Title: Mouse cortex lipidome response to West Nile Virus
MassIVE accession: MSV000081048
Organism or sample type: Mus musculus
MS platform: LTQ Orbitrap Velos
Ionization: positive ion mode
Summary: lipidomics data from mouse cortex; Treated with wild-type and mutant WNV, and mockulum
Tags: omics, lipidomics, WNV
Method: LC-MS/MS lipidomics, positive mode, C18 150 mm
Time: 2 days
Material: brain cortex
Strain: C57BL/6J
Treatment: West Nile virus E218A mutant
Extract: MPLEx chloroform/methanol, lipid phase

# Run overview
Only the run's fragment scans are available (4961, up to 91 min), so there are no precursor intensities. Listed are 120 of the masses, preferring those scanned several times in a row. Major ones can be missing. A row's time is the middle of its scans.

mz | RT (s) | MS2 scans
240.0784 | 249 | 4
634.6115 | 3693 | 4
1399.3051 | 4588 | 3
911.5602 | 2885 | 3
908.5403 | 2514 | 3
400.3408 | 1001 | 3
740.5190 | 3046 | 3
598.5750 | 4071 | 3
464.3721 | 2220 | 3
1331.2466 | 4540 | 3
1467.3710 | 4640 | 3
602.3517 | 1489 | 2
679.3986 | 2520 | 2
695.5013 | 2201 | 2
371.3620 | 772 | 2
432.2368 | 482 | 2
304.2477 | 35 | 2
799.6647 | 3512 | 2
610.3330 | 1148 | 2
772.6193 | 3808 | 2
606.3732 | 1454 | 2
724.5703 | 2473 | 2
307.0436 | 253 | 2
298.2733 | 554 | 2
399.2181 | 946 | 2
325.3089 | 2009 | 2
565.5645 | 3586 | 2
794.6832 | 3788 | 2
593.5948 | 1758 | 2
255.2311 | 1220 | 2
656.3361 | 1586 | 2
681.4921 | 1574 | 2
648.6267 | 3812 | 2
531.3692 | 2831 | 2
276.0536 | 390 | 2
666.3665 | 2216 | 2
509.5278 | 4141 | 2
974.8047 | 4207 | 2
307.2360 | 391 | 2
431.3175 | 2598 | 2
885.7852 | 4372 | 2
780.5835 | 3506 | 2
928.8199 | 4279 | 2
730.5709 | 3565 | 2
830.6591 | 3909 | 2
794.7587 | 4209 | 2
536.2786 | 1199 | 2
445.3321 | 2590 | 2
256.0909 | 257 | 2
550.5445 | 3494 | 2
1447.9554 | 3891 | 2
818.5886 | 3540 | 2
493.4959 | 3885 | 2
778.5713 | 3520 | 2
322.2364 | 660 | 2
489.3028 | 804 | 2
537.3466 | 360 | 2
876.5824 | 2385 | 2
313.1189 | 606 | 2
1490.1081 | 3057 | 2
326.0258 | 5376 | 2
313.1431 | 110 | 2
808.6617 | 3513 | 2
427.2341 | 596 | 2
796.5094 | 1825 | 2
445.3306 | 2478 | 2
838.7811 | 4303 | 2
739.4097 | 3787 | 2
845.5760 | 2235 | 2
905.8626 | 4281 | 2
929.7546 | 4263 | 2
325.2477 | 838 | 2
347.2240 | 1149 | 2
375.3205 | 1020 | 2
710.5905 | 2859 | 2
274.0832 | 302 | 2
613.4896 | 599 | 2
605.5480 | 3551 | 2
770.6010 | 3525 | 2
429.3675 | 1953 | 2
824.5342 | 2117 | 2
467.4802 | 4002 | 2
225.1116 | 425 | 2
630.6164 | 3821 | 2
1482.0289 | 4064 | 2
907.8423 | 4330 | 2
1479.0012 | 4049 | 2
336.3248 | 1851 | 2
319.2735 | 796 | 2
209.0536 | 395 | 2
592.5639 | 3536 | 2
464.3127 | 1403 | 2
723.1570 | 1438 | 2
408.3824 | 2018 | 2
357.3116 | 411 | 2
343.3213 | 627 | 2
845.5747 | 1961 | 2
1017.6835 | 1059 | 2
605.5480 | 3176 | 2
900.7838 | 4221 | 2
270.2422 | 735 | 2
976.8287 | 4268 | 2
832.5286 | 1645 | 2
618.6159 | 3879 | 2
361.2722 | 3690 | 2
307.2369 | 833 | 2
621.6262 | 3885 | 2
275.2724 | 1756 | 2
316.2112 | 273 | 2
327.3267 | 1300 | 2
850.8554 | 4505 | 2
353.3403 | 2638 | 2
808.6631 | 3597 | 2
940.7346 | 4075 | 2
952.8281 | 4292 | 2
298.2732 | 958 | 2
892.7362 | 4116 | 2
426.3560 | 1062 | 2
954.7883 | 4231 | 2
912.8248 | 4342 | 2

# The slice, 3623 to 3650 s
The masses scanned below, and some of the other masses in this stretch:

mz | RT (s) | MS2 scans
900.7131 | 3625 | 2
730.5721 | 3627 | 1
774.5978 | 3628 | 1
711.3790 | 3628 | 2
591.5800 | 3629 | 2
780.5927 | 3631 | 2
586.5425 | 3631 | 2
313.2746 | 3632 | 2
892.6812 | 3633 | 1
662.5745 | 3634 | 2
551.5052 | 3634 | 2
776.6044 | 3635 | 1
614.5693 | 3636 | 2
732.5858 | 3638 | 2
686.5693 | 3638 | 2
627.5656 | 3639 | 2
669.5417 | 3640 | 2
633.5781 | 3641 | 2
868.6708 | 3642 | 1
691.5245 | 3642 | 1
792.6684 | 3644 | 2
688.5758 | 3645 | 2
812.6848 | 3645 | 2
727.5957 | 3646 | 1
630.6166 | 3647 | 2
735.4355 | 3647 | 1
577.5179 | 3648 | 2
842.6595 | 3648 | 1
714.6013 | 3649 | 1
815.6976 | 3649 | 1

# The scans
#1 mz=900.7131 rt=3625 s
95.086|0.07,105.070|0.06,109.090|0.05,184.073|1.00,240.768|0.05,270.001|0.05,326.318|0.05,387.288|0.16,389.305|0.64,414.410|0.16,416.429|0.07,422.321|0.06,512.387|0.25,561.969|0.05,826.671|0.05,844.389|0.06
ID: Small ions: 105.070 C8H9+, 95.086 C7H11+.

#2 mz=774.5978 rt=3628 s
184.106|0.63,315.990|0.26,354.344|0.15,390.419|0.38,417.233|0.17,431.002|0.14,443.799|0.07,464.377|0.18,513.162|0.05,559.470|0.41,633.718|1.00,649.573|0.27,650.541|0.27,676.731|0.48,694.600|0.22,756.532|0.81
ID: Tentative composition C43H85NO8P+. This scan alone may not settle the call.

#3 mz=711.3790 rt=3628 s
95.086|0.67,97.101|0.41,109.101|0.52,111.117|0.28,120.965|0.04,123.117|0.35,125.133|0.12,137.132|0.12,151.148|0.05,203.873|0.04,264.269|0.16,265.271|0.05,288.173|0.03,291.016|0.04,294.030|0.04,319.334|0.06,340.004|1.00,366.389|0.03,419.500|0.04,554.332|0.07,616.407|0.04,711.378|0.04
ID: Small ions: 151.148 C11H19+, 137.132 C10H17+, 125.133 C9H17+, 123.117 C9H15+, 111.117 C8H15+, 109.101 C8H13+, 97.101 C7H13+, 95.086 C7H11+.

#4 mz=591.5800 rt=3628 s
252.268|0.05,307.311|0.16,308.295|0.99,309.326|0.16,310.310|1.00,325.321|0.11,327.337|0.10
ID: Tentatively N-[2-[[(Z)-octadec-9-enoyl]amino]ethyl]octadecanamide, CCCCCCCCC=CCCCCCCCC(=O)NCCNC(=O)CCCCCCCCCCCCCCCCC or a related isomer (C38H74N2O2, [M+H]+). Class: Fatty Acyls.
Assigned peaks: 252.268 C17H34N+; 307.311 C20H39N2+; 308.295 C20H38NO+; 309.326 C20H41N2+; 310.310 C20H40NO+; 325.321 C20H41N2O+; 327.337 C20H43N2O+

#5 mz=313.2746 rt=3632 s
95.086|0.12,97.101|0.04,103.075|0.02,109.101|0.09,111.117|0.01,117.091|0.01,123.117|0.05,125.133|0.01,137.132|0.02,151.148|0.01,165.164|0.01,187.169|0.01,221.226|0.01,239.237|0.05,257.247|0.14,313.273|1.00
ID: Probably MG 16:0, C19H38O4, as [M+H-H2O]+.
Assigned peaks: 95.086 C7H11+; 97.101 C7H13+; 103.075 C5H11O2+; 109.101 C8H13+; 111.117 C8H15+; 117.091 C6H13O2+; 123.117 C9H15+; 125.133 C9H17+; 137.132 C10H17+; 151.148 C11H19+; 165.164 C12H21+; 187.169 C11H23O2+; 221.226 C16H29+; 239.237 C16H31O+; 257.247 C16H33O2+; 313.273 C19H37O3+ precursor

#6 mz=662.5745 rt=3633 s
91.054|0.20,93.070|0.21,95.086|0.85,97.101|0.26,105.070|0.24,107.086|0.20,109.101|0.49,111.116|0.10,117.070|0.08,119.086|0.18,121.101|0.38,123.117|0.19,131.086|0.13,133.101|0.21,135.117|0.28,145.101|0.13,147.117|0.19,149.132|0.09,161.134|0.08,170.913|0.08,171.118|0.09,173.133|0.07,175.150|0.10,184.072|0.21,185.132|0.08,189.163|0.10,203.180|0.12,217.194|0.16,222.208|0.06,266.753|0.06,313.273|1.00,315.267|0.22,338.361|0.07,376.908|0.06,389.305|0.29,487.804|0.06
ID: Small ions: 173.133 C13H17+, 149.132 C11H17+, 147.117 C11H15+, 145.101 C11H13+, 135.117 C10H15+, 133.101 C10H13+, 131.086 C10H11+, 123.117 C9H15+, 121.101 C9H13+, 119.086 C9H11+, 117.070 C9H9+, 111.116 C8H15+, 109.101 C8H13+, 107.086 C8H11+, 105.070 C8H9+, 97.101 C7H13+, 95.086 C7H11+, 93.070 C7H9+, 91.054 C7H7+.

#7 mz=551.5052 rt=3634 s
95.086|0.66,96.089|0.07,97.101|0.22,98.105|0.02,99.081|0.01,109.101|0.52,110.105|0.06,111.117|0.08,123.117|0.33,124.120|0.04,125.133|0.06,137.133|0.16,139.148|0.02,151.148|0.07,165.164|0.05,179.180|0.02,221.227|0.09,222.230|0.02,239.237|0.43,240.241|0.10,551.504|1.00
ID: Ion formula C35H67O4+; adduct and structure open. Class: Glycerolipids.
Assigned peaks: 95.086 C7H11+; 97.101 C7H13+; 109.101 C8H13+; 111.117 C8H15+; 123.117 C9H15+; 125.133 C9H17+; 137.133 C10H17+; 151.148 C11H19+; 165.164 C12H21+; 221.227 C16H29+; 239.237 C16H31O+; 551.504 C35H67O4+ precursor

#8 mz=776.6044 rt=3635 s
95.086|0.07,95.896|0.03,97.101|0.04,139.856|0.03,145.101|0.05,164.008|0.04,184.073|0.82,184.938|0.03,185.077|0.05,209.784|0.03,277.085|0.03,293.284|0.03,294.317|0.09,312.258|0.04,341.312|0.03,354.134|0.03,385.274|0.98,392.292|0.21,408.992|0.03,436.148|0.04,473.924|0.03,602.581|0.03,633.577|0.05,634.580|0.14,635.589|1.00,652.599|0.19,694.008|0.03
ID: Tentative composition C43H85NO8P+. The selected precursor is its M+2 isotope peak.

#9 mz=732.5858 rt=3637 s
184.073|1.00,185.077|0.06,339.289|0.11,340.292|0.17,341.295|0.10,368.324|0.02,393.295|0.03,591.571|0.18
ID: Tentative composition C41H83NO7P+. Class: Glycerophospholipids.
Assigned peaks: 184.073 C5H15NO4P+; 339.289 C21H39O3+; 591.571 C39H75O3+

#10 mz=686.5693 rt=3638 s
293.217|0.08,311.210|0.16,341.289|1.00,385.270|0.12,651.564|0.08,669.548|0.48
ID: Tentative composition C43H76NO5+. This scan alone may not settle the call. Some main peaks are unassigned, so the spectrum may be mixed.

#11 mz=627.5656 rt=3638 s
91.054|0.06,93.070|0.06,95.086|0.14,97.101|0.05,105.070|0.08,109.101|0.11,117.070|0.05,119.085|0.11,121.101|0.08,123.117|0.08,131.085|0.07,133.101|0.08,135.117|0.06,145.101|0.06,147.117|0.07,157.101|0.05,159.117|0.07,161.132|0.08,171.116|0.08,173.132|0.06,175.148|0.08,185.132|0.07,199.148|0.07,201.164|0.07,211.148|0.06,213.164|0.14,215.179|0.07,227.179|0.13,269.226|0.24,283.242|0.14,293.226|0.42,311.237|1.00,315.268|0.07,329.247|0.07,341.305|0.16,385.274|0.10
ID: Small ions: 173.132 C13H17+, 171.116 C13H15+, 161.132 C12H17+, 159.117 C12H15+, 157.101 C12H13+, 147.117 C11H15+, 145.101 C11H13+, 135.117 C10H15+, 133.101 C10H13+, 131.085 C10H11+, 123.117 C9H15+, 121.101 C9H13+, 119.085 C9H11+, 117.070 C9H9+, 109.101 C8H13+, 105.070 C8H9+, 97.101 C7H13+, 95.086 C7H11+, 93.070 C7H9+, 91.054 C7H7+. Tentative formulas, best first: C37H75N2O5+ 0.48.

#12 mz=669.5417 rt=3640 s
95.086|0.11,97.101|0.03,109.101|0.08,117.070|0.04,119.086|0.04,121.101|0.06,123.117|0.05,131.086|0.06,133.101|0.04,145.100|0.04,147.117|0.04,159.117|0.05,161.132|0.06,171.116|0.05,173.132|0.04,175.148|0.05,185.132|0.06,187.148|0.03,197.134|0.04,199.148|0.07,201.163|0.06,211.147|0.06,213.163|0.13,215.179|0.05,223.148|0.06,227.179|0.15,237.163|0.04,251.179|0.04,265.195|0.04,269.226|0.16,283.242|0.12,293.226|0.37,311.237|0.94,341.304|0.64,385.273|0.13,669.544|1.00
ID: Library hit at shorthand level: DG 18:0_22:6 | C43H72O5 | [M+H]+. Chain lengths come from the fragments; sn-positions and double-bond positions are open. (diacylglycerol).
Assigned peaks: 95.086 C7H11+; 97.101 C7H13+; 109.101 C8H13+; 117.070 C9H9+; 119.086 C9H11+; 121.101 C9H13+; 123.117 C9H15+; 131.086 C10H11+; 133.101 C10H13+; 145.100 C11H13+; 147.117 C11H15+; 159.117 C12H15+; 161.132 C12H17+; 171.116 C13H15+; 173.132 C13H17+; 175.148 C13H19+; 185.132 C14H17+; 187.148 C14H19+; 199.148 C15H19+; 201.163 C15H21+; 211.147 C16H19+; 213.163 C16H21+; 215.179 C16H23+; 223.148 C17H19+; 227.179 C17H23+; 237.163 C18H21+; 251.179 C19H23+; 269.226 C20H29+; 283.242 C21H31+; 293.226 C22H29+; 311.237 C22H31O+; 341.304 C21H41O3+; 385.273 C25H37O3+; 669.544 C43H73O5+ precursor

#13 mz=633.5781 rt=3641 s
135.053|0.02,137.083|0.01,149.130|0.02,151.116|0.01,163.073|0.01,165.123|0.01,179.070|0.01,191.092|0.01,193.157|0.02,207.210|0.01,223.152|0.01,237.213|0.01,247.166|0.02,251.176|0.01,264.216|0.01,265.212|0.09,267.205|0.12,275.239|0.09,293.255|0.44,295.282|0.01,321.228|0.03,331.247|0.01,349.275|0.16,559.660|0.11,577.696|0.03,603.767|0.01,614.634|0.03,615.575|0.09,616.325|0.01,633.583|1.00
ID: Tentative composition C41H77O4+. This scan alone may not settle the call.

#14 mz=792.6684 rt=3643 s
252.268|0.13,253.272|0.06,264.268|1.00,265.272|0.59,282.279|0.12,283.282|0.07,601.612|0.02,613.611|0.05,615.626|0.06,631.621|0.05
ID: Tentatively the lipid HexCer 42:2;O2 (C48H91NO8, [M+H-H2O]+).
Assigned peaks: 252.268 C17H34N+; 264.268 C18H34N+; 282.279 C18H36NO+; 613.611 C39H81O4+

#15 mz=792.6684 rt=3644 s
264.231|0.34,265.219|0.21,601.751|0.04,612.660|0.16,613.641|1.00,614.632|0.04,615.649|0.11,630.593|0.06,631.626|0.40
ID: Ion formula C48H90NO7+; adduct and structure open. This scan alone may not settle the call.

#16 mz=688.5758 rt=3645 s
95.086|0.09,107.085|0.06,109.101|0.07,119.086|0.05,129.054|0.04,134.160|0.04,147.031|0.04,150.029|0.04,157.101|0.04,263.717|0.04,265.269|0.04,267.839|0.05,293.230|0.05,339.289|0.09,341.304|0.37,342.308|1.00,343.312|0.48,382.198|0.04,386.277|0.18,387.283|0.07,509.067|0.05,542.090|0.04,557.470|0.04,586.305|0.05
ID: Tentative composition C43H76NO5+. The selected precursor is its M+2 isotope peak.

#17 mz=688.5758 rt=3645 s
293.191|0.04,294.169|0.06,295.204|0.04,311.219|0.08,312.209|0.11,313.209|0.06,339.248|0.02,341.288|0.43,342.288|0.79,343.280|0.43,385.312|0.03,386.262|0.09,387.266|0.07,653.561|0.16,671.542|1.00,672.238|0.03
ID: Tentative composition C43H76NO5+. The selected precursor is its M+2 isotope peak.

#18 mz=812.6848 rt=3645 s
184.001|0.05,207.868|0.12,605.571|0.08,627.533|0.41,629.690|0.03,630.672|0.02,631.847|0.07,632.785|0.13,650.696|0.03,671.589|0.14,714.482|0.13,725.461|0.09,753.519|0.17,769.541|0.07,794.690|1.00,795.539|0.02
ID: Tentative composition C48H92NO8+. The selected precursor is its M+2 isotope peak.

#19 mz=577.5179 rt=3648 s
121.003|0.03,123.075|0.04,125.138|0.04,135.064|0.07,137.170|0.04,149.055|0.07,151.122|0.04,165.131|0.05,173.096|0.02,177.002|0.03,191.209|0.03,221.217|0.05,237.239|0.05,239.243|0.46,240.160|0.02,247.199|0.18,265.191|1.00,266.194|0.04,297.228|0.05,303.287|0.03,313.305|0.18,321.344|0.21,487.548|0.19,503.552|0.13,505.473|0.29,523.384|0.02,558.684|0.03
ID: Ion formula C37H69O4+; adduct and structure open. This scan alone may not settle the call. Some main peaks are unassigned, so the spectrum may be mixed.

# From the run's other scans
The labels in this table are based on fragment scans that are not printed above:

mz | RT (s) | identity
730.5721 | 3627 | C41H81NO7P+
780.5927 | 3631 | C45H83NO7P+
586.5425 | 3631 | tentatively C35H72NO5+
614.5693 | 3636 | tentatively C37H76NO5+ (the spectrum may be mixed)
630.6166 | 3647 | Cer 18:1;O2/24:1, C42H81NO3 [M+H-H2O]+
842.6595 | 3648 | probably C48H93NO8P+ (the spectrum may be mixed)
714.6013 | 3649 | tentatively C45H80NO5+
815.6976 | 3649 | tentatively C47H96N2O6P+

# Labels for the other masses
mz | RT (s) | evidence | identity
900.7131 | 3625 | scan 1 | unlabelled
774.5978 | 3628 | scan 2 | tentatively C43H85NO8P+
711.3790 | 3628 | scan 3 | unlabelled
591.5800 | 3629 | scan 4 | tentatively N-[2-[[(Z)-octadec-9-enoyl]amino]ethyl]octadecanamide or an isomer, C38H74N2O2 [M+H]+, usually a lab contaminant
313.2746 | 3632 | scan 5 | likely MG 16:0, C19H38O4 [M+H-H2O]+
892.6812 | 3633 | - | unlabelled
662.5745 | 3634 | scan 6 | unlabelled
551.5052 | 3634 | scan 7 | C35H67O4+
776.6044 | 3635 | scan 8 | perhaps an isotope peak of C43H85NO8P+
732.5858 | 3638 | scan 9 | tentatively C41H83NO7P+
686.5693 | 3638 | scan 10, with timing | probably [M+NH4]+ of the molecule that gives 669.5417 (putatively DG 18:0_22:6)
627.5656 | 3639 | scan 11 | unlabelled
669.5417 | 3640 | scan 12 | putatively DG 18:0_22:6, C43H72O5 [M+H]+
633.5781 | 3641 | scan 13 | tentatively C41H77O4+
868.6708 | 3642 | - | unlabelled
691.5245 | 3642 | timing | probably [M+Na]+ of the molecule that gives 669.5417 (putatively DG 18:0_22:6)
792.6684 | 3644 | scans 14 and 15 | tentatively HexCer 42:2;O2, C48H91NO8 [M+H-H2O]+
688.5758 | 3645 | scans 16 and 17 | perhaps an isotope peak of C43H76NO5+
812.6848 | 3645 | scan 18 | perhaps an isotope peak of C48H92NO8+
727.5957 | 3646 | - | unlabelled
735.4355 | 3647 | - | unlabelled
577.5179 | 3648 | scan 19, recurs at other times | probably C37H69O4+ (the spectrum may be mixed) (perhaps background, or a peak's tail)

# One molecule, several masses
- At 3640 s, 3 masses probably come from one molecule, putatively DG 18:0_22:6 (C43H72O5): 669.5417 [M+H]+, 691.5245 [M+Na]+ and 686.5693 [M+NH4]+.